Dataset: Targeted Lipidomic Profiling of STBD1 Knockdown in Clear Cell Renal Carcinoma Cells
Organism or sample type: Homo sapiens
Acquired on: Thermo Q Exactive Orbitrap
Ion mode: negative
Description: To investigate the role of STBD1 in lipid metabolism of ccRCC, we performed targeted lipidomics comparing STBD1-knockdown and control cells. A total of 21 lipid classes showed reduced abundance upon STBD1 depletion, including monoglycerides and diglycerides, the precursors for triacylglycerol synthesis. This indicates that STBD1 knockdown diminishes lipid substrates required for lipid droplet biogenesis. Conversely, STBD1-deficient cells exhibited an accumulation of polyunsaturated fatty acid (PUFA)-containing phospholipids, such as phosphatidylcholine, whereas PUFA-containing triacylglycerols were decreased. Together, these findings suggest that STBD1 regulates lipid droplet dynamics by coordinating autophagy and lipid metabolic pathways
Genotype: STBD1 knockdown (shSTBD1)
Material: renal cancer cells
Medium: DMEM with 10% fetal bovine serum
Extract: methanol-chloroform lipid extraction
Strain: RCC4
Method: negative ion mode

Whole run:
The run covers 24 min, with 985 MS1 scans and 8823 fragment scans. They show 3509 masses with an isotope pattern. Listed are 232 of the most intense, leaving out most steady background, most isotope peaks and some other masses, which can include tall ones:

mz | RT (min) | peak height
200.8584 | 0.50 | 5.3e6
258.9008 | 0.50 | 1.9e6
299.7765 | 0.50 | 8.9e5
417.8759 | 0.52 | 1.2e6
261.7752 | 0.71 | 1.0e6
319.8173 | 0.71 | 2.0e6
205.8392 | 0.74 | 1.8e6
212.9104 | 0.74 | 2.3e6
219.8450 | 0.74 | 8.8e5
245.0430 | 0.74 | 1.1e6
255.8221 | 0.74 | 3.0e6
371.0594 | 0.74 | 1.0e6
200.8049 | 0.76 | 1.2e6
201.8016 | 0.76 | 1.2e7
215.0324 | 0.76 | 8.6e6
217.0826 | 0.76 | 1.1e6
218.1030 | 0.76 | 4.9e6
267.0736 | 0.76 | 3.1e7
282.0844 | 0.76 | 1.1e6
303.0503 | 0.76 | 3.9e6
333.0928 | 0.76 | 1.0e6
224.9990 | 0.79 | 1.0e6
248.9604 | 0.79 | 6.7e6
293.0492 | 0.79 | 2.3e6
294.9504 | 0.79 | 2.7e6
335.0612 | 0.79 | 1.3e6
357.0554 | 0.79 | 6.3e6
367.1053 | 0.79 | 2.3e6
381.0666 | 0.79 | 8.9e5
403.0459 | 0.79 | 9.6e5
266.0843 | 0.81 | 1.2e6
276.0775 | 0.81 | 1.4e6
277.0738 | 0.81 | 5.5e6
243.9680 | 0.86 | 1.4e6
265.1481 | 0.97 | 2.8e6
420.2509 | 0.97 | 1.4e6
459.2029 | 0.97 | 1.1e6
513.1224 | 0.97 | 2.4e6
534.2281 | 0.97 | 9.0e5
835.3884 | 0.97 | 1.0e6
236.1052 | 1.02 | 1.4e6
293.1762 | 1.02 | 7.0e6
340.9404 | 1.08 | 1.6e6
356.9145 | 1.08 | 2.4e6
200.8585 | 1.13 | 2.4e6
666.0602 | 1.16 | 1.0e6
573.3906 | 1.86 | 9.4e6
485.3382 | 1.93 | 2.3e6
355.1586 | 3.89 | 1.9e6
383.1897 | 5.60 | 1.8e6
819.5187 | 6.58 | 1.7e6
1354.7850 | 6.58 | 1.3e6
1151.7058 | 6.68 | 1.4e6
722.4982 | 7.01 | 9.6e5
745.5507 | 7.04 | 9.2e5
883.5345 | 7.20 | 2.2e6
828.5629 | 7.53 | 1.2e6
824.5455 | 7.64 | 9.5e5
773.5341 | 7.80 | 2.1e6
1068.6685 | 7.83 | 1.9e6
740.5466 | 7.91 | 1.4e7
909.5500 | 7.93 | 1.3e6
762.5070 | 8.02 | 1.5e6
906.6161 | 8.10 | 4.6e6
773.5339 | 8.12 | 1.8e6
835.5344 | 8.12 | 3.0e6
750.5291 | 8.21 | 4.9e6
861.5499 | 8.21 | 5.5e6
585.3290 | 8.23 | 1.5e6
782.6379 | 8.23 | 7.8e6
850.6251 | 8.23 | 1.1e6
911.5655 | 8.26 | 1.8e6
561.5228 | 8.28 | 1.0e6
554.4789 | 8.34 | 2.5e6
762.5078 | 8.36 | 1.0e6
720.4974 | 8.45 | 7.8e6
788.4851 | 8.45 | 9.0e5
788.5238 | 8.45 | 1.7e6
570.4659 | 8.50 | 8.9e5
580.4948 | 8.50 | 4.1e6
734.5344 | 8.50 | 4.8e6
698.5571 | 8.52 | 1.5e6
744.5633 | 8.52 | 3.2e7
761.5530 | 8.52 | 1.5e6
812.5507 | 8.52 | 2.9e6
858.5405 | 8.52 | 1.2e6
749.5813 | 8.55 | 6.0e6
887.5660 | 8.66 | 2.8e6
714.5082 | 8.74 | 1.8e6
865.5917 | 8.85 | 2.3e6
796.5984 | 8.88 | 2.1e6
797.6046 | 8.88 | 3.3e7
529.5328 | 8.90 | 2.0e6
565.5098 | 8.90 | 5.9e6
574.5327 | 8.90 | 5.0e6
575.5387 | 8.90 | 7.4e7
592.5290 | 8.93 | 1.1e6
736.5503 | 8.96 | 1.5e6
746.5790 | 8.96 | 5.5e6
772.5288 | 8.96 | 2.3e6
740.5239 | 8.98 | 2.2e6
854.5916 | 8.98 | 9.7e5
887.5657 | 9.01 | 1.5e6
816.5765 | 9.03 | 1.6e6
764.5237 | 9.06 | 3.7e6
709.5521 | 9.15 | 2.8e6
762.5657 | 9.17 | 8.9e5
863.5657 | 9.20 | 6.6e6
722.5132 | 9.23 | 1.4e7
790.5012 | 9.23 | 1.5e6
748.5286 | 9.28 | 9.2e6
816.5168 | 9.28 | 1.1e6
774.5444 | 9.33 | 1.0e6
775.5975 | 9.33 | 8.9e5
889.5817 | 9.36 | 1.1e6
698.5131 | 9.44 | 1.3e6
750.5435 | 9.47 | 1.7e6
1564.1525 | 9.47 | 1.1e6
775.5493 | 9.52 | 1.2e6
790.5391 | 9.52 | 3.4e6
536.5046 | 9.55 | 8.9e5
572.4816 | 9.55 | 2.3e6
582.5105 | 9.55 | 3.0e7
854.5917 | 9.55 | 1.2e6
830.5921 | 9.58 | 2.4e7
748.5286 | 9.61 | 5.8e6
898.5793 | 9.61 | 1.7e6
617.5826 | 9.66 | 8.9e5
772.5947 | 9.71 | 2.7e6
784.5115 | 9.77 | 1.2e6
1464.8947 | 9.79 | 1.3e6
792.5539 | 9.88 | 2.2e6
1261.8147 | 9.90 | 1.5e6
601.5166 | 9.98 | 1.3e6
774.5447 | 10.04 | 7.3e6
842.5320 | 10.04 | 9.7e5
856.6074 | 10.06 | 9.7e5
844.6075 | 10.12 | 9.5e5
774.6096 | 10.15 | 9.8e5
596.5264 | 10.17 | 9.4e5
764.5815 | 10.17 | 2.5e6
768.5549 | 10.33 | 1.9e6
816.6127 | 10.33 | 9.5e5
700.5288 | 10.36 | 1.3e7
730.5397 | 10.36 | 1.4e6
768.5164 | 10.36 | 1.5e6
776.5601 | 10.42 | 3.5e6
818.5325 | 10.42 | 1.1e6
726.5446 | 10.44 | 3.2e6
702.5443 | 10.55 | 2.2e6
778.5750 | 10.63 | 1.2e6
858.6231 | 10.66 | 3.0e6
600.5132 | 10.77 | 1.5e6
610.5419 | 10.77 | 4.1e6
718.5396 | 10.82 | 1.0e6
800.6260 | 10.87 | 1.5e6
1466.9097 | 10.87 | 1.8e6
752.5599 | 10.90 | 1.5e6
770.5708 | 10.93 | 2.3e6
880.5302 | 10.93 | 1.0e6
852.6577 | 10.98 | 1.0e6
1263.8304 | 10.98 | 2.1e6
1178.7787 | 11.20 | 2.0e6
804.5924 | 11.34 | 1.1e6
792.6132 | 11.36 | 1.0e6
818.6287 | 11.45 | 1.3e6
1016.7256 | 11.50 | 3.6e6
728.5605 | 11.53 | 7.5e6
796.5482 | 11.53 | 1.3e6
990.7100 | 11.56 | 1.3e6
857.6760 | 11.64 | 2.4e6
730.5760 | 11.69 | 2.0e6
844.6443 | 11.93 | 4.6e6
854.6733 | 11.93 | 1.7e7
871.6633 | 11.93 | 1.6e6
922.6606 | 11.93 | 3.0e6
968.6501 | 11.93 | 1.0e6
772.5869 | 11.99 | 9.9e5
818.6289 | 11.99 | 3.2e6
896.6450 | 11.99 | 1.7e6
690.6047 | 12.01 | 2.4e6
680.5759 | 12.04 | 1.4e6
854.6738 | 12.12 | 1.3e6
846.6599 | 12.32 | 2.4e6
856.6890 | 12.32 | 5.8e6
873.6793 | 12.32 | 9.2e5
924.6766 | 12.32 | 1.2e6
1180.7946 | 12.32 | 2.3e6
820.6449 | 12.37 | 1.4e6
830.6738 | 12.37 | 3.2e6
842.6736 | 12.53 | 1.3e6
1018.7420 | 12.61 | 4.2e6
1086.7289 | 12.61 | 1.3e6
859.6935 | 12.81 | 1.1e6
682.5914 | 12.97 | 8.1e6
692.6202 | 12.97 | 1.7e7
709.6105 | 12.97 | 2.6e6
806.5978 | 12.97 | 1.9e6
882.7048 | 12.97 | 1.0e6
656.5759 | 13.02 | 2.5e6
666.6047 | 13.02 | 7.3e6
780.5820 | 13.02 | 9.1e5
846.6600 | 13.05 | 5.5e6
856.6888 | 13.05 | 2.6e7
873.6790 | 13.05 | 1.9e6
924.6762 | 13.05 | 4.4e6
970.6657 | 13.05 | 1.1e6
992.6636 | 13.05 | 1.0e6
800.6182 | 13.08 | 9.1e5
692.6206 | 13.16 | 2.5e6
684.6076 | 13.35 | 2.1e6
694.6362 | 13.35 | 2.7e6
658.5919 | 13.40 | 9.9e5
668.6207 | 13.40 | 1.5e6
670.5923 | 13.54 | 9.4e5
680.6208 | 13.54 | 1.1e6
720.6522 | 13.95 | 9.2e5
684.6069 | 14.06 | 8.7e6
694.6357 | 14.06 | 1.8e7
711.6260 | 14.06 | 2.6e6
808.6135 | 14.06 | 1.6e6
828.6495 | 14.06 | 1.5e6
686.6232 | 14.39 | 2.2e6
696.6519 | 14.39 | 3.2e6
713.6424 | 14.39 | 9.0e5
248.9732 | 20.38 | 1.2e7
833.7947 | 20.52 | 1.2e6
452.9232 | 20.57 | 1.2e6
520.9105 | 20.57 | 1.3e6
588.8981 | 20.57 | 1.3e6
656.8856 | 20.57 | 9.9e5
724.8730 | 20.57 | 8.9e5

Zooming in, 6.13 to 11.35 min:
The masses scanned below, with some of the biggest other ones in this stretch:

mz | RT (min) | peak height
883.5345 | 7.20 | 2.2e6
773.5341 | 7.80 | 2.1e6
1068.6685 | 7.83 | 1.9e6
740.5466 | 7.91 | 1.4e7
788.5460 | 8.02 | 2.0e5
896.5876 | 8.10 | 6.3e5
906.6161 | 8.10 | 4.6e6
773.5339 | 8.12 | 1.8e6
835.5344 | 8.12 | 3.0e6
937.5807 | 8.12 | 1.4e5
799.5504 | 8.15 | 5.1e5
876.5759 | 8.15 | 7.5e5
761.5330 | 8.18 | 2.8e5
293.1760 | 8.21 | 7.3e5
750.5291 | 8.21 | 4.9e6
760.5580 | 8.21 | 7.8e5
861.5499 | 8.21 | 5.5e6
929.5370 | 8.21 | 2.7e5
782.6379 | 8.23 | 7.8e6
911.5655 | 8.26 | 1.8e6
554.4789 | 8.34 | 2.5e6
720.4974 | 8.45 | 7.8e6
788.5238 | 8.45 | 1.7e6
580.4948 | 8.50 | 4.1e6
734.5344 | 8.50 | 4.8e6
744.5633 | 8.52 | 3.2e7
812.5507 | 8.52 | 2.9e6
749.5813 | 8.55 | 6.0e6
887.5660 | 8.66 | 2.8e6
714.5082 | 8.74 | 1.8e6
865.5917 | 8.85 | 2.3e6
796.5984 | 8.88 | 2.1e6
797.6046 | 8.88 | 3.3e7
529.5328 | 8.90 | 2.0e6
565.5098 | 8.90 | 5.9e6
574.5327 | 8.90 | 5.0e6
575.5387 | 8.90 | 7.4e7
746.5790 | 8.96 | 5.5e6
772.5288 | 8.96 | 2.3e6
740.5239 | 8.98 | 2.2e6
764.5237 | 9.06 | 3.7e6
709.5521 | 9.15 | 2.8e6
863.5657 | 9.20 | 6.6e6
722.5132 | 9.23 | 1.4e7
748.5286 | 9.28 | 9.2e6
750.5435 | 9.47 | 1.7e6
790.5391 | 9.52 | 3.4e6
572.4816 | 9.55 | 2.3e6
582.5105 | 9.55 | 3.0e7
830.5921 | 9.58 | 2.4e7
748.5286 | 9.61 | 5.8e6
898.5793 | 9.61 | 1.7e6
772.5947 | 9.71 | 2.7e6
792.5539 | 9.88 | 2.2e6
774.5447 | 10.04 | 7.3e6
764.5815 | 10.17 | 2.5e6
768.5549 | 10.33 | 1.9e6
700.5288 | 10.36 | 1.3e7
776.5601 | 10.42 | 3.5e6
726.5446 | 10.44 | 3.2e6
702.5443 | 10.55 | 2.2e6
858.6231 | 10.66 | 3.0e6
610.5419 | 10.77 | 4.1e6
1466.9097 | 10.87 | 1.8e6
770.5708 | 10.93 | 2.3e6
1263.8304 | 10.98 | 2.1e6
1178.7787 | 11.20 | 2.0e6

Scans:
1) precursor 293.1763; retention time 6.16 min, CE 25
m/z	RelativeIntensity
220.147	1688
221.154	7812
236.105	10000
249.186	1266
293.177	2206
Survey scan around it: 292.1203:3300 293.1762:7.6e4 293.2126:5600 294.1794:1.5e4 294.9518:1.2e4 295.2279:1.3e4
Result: Likely formula C17H26O4 ([M-H]-, ion C17H25O4-).
Fragment ions: 220.147 = C14H20O2-• | 221.154 = C14H21O2- (loss of C3H4O2) | 236.105 = C13H16O4-• | 249.186 = C16H25O2- (loss of CO2) | 293.177 = precursor
Candidates for C17H26O4 [M-H]-, with the chance of each: CC(C)(C)C1=CC(O)(CCC(=O)O)C=C(C(C)(C)C)C1=O (37%) | CCOC(=O)C1=CC(O)(C(C)(C)C)C(=O)C(C(C)(C)C)=C1 (4%) | (3,5-ditert-butyl-4-hydroxyphenyl) 3-hydroxypropanoate, CC(C)(C)c1cc(OC(=O)CCO)cc(C(C)(C)C)c1O (4%) | something else (55%)

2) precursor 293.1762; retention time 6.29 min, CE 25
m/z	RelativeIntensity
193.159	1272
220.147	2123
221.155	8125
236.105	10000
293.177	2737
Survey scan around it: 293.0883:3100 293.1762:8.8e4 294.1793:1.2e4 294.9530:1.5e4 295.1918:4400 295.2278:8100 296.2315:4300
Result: Likely formula C17H26O4 ([M-H]-, ion C17H25O4-).
Fragment ions: 193.159 = C13H21O- | 220.147 = C14H20O2-• | 221.155 = C14H21O2- (loss of C3H4O2) | 236.105 = C13H16O4-• | 293.177 = precursor
Candidates for C17H26O4 [M-H]-, with the chance of each: CC(C)(C)C1=CC(O)(CCC(=O)O)C=C(C(C)(C)C)C1=O (37%) | CCOC(=O)C1=CC(O)(C(C)(C)C)C(=O)C(C(C)(C)C)=C1 (4%) | (3,5-ditert-butyl-4-hydroxyphenyl) 3-hydroxypropanoate, CC(C)(C)c1cc(OC(=O)CCO)cc(C(C)(C)C)c1O (4%) | something else (55%)

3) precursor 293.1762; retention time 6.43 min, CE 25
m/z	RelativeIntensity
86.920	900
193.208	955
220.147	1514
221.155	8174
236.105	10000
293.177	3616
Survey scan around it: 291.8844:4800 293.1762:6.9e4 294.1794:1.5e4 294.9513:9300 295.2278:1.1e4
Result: Likely formula C17H26O4 ([M-H]-, ion C17H25O4-).
Fragment ions: 220.147 = C14H20O2-• | 221.155 = C14H21O2- (loss of C3H4O2) | 236.105 = C13H16O4-• | 293.177 = precursor
Candidates for C17H26O4 [M-H]-, with the chance of each: CC(C)(C)C1=CC(O)(CCC(=O)O)C=C(C(C)(C)C)C1=O (37%) | CCOC(=O)C1=CC(O)(C(C)(C)C)C(=O)C(C(C)(C)C)=C1 (4%) | (3,5-ditert-butyl-4-hydroxyphenyl) 3-hydroxypropanoate, CC(C)(C)c1cc(OC(=O)CCO)cc(C(C)(C)C)c1O (4%) | something else (55%)

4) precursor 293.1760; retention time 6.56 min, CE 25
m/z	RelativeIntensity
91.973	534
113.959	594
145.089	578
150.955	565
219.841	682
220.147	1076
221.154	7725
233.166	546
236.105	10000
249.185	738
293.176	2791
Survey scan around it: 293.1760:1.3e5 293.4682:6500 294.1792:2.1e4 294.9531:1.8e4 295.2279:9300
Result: Likely formula C17H26O4 ([M-H]-, ion C17H25O4-).
Fragment ions: 220.147 = C14H20O2-• | 221.154 = C14H21O2- (loss of C3H4O2) | 236.105 = C13H16O4-• | 249.185 = C16H25O2- (loss of CO2) | 293.176 = precursor
Candidates for C17H26O4 [M-H]-, with the chance of each: CC(C)(C)C1=CC(O)(CCC(=O)O)C=C(C(C)(C)C)C1=O (36%) | CCOC(=O)C1=CC(O)(C(C)(C)C)C(=O)C(C(C)(C)C)=C1 (4%) | (3,5-ditert-butyl-4-hydroxyphenyl) 3-hydroxypropanoate, CC(C)(C)c1cc(OC(=O)CCO)cc(C(C)(C)C)c1O (4%) | something else (56%)

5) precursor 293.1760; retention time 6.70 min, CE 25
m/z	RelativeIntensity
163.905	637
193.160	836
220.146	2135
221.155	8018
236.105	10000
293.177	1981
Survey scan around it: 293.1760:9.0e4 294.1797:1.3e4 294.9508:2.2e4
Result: The ion is C17H25O4-.
Fragment ions: 193.160 = C13H21O- | 220.146 = C14H20O2-• | 221.155 = C14H21O2- (loss of C3H4O2) | 236.105 = C13H16O4-• | 293.177 = precursor

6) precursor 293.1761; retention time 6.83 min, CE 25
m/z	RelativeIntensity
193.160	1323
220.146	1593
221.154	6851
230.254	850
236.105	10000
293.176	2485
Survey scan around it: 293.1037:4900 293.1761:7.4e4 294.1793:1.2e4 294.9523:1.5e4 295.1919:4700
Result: Likely formula C17H26O4 ([M-H]-, ion C17H25O4-).
Fragment ions: 193.160 = C13H21O- | 220.146 = C14H20O2-• | 221.154 = C14H21O2- (loss of C3H4O2) | 236.105 = C13H16O4-• | 293.176 = precursor
Candidates for C17H26O4 [M-H]-, with the chance of each: CC(C)(C)C1=CC(O)(CCC(=O)O)C=C(C(C)(C)C)C1=O (5%) | CCOC(=O)C1=CC(O)(C(C)(C)C)C(=O)C(C(C)(C)C)=C1 (4%) | CCOC(=O)c1cc(O)c(C(C)(C)C)c(C(C)(C)C)c1O (in silico) (4%) | something else (87%)

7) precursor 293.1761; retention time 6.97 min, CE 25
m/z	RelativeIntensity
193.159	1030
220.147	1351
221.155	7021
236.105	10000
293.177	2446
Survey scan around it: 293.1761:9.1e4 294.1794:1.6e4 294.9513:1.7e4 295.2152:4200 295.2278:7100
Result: Likely formula C17H26O4 ([M-H]-, ion C17H25O4-).
Fragment ions: 193.159 = C13H21O- | 220.147 = C14H20O2-• | 221.155 = C14H21O2- (loss of C3H4O2) | 236.105 = C13H16O4-• | 293.177 = precursor
Candidates for C17H26O4 [M-H]-, with the chance of each: CC(C)(C)C1=CC(O)(CCC(=O)O)C=C(C(C)(C)C)C1=O (37%) | CCOC(=O)C1=CC(O)(C(C)(C)C)C(=O)C(C(C)(C)C)=C1 (4%) | (3,5-ditert-butyl-4-hydroxyphenyl) 3-hydroxypropanoate, CC(C)(C)c1cc(OC(=O)CCO)cc(C(C)(C)C)c1O (4%) | something else (55%)

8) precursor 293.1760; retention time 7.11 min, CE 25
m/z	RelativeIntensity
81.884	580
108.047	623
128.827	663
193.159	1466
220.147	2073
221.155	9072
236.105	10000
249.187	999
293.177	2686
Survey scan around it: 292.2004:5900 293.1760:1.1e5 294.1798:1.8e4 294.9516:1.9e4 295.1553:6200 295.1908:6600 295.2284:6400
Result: The ion is C17H25O4-.
Fragment ions: 193.159 = C13H21O- | 220.147 = C14H20O2-• | 221.155 = C14H21O2- (loss of C3H4O2) | 236.105 = C13H16O4-• | 249.187 = C16H25O2- (loss of CO2) | 293.177 = precursor

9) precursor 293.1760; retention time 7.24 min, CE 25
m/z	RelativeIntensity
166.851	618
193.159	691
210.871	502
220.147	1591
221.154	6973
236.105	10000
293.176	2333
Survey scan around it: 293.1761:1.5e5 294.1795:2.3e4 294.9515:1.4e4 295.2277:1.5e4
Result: Likely formula C17H26O4 ([M-H]-, ion C17H25O4-).
Fragment ions: 193.159 = C13H21O- | 220.147 = C14H20O2-• | 221.154 = C14H21O2- (loss of C3H4O2) | 236.105 = C13H16O4-• | 293.176 = precursor
Candidates for C17H26O4 [M-H]-, with the chance of each: CC(C)(C)C1=CC(O)(CCC(=O)O)C=C(C(C)(C)C)C1=O (37%) | CCOC(=O)C1=CC(O)(C(C)(C)C)C(=O)C(C(C)(C)C)=C1 (4%) | (3,5-ditert-butyl-4-hydroxyphenyl) 3-hydroxypropanoate, CC(C)(C)c1cc(OC(=O)CCO)cc(C(C)(C)C)c1O (4%) | something else (55%)

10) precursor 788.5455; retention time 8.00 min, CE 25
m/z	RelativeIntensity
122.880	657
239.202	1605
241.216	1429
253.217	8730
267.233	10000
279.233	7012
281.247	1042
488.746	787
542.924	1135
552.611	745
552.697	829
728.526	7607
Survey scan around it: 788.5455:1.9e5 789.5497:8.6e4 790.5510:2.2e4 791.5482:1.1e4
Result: [M+HCOO]- of PC 16:1_17:1, C41H78NO8P (rule-based lipid annotation). Chain lengths come from the fragments; sn-positions and double-bond positions are open.
Fragment ions: 239.202 = C15H27O2- | 253.217 = C16H29O2- | 267.233 = C17H31O2- | 279.233 = C18H31O2-

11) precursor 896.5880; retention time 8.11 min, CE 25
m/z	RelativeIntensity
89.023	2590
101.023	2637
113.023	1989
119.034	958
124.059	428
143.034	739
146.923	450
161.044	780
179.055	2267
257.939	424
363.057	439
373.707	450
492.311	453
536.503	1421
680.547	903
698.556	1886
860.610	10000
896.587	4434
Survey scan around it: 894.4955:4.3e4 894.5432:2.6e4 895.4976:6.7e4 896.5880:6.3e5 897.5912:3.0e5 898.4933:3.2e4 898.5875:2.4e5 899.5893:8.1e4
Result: Likely formula C46H87NO13 ([M+Cl]-, ion C46H87ClNO13-). Likely class: Sphingolipids.
Fragment ions: 119.034 = C4H7O4- | 143.034 = C6H7O4- | 179.055 = C6H11O6- | 536.503 = C34H66NO3- | 680.547 = C40H74NO7- | 698.556 = C40H76NO8- | 860.610 = C46H86NO13- (loss of HCl) | 896.587 = precursor

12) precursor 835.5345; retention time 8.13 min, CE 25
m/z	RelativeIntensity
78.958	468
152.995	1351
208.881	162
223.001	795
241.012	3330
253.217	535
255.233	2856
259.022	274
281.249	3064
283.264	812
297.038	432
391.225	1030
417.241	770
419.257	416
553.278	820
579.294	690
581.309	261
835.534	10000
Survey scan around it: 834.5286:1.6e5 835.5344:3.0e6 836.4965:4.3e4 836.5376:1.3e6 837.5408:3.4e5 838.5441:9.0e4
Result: Lipid: PI 16:0_18:1 (C43H81O13P, [M-H]-).
Fragment ions: 152.995 = C3H6O5P- | 223.001 = C6H8O7P- | 241.012 = C6H10O8P- | 253.217 = C16H29O2- | 255.233 = C16H31O2- | 259.022 = C6H12O9P- | 281.249 = C18H33O2- | 283.264 = C18H35O2- | 297.038 = C9H14O9P- | 391.225 = C19H36O6P- | 417.241 = C21H38O6P- | 419.257 = C21H40O6P- | 553.278 = C25H46O11P- | 579.294 = C27H48O11P- | 581.309 = C27H50O11P- | 835.534 = precursor

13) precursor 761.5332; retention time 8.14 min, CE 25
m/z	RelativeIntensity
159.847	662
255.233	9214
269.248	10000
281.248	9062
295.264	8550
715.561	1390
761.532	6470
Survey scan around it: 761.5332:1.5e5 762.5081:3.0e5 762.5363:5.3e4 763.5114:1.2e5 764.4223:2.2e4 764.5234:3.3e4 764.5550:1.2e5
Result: Likely formula C41H79O10P ([M-H]-, ion C41H78O10P-). Likely class: Glycerophospholipids.
Fragment ions: 255.233 = C16H31O2- | 269.248 = C17H33O2- | 281.248 = C18H33O2- | 295.264 = C19H35O2- | 761.532 = precursor

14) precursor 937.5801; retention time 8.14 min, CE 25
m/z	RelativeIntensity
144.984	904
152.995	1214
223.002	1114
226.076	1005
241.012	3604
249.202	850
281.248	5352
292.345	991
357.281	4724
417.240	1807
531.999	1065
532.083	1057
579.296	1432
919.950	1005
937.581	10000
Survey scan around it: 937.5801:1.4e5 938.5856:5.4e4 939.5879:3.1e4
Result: Lipid: PI 18:1_24:5 (C51H87O13P, [M-H]-).
Fragment ions: 152.995 = C3H6O5P- | 223.002 = C6H8O7P- | 226.076 = C11H15O3P-• | 241.012 = C6H10O8P- | 281.248 = C18H33O2- | 417.240 = C21H38O6P- | 937.581 = precursor

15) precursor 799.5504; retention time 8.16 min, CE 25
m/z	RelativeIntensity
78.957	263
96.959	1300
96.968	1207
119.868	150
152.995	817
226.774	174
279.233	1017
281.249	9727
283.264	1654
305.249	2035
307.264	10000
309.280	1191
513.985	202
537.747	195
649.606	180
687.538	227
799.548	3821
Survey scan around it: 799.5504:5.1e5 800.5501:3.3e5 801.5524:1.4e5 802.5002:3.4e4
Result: PG 18:1_20:2, C44H81O10P, [M-H]-; phosphatidylglycerol (or its isomer BMP) by its class-specific fragments.
Fragment ions: 152.995 = C3H6O5P- | 279.233 = C18H31O2- | 281.249 = C18H33O2- | 283.264 = C18H35O2- | 305.249 = C20H33O2- | 307.264 = C20H35O2- | 309.280 = C20H37O2- | 799.548 = precursor

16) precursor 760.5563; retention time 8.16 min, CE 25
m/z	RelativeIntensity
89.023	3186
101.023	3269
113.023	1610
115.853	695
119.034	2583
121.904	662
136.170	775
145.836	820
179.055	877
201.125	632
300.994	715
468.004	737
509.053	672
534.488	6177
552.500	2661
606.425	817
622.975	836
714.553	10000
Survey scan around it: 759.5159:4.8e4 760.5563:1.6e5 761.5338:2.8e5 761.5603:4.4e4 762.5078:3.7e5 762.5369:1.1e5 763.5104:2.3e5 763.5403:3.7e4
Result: Ion formula probably C41H78NO11-. A better scan would help confirm this.
Fragment ions: 179.055 = C6H11O6- | 534.488 = C34H64NO3- | 552.500 = C34H66NO4- | 714.553 = C40H76NO9- (loss of CH2O2)

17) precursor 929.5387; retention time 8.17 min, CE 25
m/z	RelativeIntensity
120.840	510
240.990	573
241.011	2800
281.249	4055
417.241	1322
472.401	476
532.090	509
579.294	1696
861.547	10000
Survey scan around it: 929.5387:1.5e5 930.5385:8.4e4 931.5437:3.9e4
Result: The ion is C46H83NaO15P-. This ion alone may not settle the call.
Fragment ions: 240.990 = C9H6O6P- | 281.249 = C18H33O2- | 579.294 = C27H48O11P-

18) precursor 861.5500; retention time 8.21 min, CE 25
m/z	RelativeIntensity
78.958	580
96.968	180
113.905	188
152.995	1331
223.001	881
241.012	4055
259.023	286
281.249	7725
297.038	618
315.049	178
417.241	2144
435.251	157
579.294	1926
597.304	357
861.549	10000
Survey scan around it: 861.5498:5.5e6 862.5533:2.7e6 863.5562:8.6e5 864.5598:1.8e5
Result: Fragments are those of a phosphatidylinositol. Mass fits PI 18:1_18:1, C45H83O13P, as [M-H]-.
Fragment ions: 152.995 = C3H6O5P- | 223.001 = C6H8O7P- | 241.012 = C6H10O8P- | 281.249 = C18H33O2- | 297.038 = C9H14O9P- | 417.241 = C21H38O6P- | 579.294 = C27H48O11P- | 597.304 = C27H50O12P- | 861.549 = precursor

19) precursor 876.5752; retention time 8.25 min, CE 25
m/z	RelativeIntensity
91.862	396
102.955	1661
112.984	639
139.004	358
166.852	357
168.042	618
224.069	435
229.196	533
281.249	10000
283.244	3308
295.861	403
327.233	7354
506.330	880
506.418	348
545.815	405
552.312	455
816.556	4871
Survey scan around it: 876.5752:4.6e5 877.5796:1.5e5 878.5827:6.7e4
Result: phosphatidylcholine; PC 18:1_22:6; C48H82NO8P; [M+HCOO]-. Double-bond positions are not determined.
Fragment ions: 224.069 = C7H15NO5P- | 229.196 = C17H25- | 281.249 = C18H33O2- | 283.244 = C21H31- | 327.233 = C22H31O2- | 816.556 = C47H79NO8P- (loss of C2H4O2)

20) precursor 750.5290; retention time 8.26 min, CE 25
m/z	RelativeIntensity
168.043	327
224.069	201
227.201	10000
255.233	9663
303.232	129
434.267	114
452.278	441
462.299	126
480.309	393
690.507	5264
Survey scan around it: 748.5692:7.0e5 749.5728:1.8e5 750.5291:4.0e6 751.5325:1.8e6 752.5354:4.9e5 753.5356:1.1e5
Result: Level 3: PC 14:0_16:0 | C38H76NO8P | [M+HCOO]-.
Fragment ions: 227.201 = C14H27O2- | 255.233 = C16H31O2- | 452.278 = C21H43NO7P- | 690.507 = C37H73NO8P- (loss of C2H4O2)

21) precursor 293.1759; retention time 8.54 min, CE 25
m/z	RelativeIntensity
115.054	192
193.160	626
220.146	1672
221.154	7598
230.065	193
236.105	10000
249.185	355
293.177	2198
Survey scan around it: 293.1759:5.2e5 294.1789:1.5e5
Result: The ion is C17H25O4-.
Fragment ions: 193.160 = C13H21O- | 220.146 = C14H20O2-• | 221.154 = C14H21O2- (loss of C3H4O2) | 236.105 = C13H16O4-• | 293.177 = precursor

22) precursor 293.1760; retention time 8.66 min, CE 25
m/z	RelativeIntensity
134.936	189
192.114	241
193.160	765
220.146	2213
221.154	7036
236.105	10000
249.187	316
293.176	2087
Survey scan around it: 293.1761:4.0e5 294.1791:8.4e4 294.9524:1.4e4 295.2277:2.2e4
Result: The ion is C17H25O4-.
Fragment ions: 193.160 = C13H21O- | 220.146 = C14H20O2-• | 221.154 = C14H21O2- (loss of C3H4O2) | 236.105 = C13H16O4-• | 293.176 = precursor

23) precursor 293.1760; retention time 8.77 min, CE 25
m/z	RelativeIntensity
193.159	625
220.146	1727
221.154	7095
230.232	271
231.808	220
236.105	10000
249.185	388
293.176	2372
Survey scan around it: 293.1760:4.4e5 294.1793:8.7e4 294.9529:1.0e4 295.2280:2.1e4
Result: The ion is C17H25O4-.
Fragment ions: 193.159 = C13H21O- | 220.146 = C14H20O2-• | 221.154 = C14H21O2- (loss of C3H4O2) | 236.105 = C13H16O4-• | 293.176 = precursor

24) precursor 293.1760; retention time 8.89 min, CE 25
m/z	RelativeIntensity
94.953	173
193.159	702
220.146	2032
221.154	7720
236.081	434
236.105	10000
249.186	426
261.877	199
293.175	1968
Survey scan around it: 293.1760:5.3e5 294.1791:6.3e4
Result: The ion is C17H25O4-.
Fragment ions: 193.159 = C13H21O- | 220.146 = C14H20O2-• | 221.154 = C14H21O2- (loss of C3H4O2) | 236.105 = C13H16O4-• | 249.186 = C16H25O2- (loss of CO2) | 293.175 = precursor

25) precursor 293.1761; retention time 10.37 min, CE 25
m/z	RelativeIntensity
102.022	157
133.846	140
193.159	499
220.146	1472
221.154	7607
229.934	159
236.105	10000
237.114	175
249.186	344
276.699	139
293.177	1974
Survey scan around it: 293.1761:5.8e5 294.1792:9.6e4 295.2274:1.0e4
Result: The ion is C17H25O4-.
Fragment ions: 193.159 = C13H21O- | 220.146 = C14H20O2-• | 221.154 = C14H21O2- (loss of C3H4O2) | 236.105 = C13H16O4-• | 293.177 = precursor

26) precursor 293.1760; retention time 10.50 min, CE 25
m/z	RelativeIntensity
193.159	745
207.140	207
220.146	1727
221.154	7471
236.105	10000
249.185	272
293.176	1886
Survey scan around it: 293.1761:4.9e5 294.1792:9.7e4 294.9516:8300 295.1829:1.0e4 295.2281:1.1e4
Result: The ion is C17H25O4-.
Fragment ions: 193.159 = C13H21O- | 220.146 = C14H20O2-• | 221.154 = C14H21O2- (loss of C3H4O2) | 236.105 = C13H16O4-• | 293.176 = precursor

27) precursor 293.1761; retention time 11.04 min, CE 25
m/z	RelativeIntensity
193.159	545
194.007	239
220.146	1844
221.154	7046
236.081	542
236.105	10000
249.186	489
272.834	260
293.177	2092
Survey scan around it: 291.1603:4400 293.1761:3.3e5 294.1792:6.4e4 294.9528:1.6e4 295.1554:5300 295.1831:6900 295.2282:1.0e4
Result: The ion is C17H25O4-.
Fragment ions: 193.159 = C13H21O- | 220.146 = C14H20O2-• | 221.154 = C14H21O2- (loss of C3H4O2) | 236.105 = C13H16O4-• | 249.186 = C16H25O2- (loss of CO2) | 293.177 = precursor

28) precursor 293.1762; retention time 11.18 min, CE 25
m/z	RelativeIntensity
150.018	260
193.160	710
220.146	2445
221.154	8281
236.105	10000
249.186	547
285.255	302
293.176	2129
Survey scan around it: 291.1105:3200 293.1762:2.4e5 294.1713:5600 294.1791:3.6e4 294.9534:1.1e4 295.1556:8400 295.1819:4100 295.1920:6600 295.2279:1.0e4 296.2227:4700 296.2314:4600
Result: The ion is C17H25O4-.
Fragment ions: 193.160 = C13H21O- | 220.146 = C14H20O2-• | 221.154 = C14H21O2- (loss of C3H4O2) | 236.105 = C13H16O4-• | 249.186 = C16H25O2- (loss of CO2) | 293.176 = precursor

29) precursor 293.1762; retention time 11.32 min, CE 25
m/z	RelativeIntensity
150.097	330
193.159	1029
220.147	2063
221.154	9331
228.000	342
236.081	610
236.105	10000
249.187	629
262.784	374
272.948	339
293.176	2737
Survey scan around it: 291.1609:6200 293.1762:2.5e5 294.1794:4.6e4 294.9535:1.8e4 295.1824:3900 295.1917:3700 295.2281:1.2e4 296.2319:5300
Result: The ion is C17H25O4-.
Fragment ions: 193.159 = C13H21O- | 220.147 = C14H20O2-• | 221.154 = C14H21O2- (loss of C3H4O2) | 236.105 = C13H16O4-• | 293.176 = precursor

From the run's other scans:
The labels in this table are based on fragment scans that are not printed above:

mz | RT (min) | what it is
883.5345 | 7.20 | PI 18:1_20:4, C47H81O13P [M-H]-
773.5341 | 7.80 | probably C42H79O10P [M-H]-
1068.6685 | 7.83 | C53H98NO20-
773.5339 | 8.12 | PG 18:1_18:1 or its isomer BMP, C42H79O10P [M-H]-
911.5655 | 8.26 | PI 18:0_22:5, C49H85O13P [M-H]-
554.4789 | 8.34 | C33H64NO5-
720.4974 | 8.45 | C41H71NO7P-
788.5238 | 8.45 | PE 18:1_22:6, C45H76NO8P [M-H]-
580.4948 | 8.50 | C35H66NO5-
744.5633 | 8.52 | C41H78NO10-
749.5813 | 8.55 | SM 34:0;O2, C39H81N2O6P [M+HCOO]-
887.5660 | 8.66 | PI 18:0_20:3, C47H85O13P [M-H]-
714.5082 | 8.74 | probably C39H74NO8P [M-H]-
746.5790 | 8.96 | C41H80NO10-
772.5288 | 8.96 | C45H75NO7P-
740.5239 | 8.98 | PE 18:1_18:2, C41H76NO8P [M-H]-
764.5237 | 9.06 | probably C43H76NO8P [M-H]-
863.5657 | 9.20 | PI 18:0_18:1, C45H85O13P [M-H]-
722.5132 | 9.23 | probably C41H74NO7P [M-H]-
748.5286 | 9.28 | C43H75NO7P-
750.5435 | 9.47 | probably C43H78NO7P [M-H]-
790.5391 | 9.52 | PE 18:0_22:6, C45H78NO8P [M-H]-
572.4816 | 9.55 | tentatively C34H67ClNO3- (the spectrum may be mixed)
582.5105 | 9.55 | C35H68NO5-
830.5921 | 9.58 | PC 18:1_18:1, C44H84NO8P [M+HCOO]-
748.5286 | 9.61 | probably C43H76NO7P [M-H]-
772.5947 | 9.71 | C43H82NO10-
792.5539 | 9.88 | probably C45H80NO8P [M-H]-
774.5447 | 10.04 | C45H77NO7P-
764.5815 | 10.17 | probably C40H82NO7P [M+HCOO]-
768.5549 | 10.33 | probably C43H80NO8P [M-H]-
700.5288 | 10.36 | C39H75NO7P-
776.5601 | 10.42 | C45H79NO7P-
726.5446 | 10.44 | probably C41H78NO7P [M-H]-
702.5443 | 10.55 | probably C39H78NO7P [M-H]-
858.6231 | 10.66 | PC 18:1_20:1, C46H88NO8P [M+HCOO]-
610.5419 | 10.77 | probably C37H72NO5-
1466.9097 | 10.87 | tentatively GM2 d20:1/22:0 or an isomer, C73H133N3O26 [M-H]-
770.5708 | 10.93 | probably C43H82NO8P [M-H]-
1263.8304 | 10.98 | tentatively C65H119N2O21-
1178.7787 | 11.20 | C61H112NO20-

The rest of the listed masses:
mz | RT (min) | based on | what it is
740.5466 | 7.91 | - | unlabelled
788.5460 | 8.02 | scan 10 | PC 16:1_17:1, C41H78NO8P [M+HCOO]-
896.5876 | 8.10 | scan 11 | probably C46H87NO13 [M+Cl]-
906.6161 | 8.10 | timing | probably [M+HCOO]- of the molecule that gives 896.5876 (C46H87NO13)
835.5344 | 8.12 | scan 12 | PI 16:0_18:1, C43H81O13P [M-H]-
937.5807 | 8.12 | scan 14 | PI 18:1_24:5, C51H87O13P [M-H]-
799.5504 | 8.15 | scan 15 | PG 18:1_20:2 or its isomer BMP, C44H81O10P [M-H]-
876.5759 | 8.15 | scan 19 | PC 18:1_22:6, C48H82NO8P [M+HCOO]-
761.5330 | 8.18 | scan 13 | probably C41H79O10P [M-H]-
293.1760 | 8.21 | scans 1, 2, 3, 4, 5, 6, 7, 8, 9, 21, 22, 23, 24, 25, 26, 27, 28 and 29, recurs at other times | probably C17H26O4 [M-H]- (perhaps background, or a peak's tail)
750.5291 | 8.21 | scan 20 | PC 14:0_16:0, C38H76NO8P [M+HCOO]-
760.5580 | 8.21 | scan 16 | tentatively C41H78NO11-
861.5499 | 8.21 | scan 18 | PI 18:1_18:1, C45H83O13P [M-H]-
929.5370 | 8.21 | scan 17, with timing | probably [M-H+HCOONa]- of the molecule that gives 861.5499 (PI 18:1_18:1)
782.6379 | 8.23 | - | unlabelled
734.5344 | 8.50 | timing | probably [M+Cl]- of the molecule that gives 744.5633 (C40H77NO8)
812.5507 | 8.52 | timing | probably [M+HCOO+HCOONa]- of the molecule that gives 744.5633 (C40H77NO8)
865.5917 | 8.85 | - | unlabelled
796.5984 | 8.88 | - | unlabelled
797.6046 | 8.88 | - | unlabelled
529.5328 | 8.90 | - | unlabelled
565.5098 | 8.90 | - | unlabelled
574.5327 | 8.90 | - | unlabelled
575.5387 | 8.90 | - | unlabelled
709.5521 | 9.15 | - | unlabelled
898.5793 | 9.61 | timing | probably [M+HCOO+HCOONa]- of the molecule that gives 830.5921 (PC 18:1_18:1)

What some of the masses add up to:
- At 8.10 min, 2 masses probably come from one molecule, C46H87NO13: 896.5876 [M+Cl]- and 906.6161 [M+HCOO]-.
- At 8.21 min, 2 masses probably come from one molecule, PI 18:1_18:1 (C45H83O13P): 861.5499 [M-H]- and 929.5370 [M-H+HCOONa]-.
- At 8.52 min, 3 masses probably come from one molecule, C40H77NO8: 744.5633 [M+HCOO]-, 734.5344 [M+Cl]- and 812.5507 [M+HCOO+HCOONa]-.
- At 9.58 min, 2 masses probably come from one molecule, PC 18:1_18:1 (C44H84NO8P): 830.5921 [M+HCOO]- and 898.5793 [M+HCOO+HCOONa]-.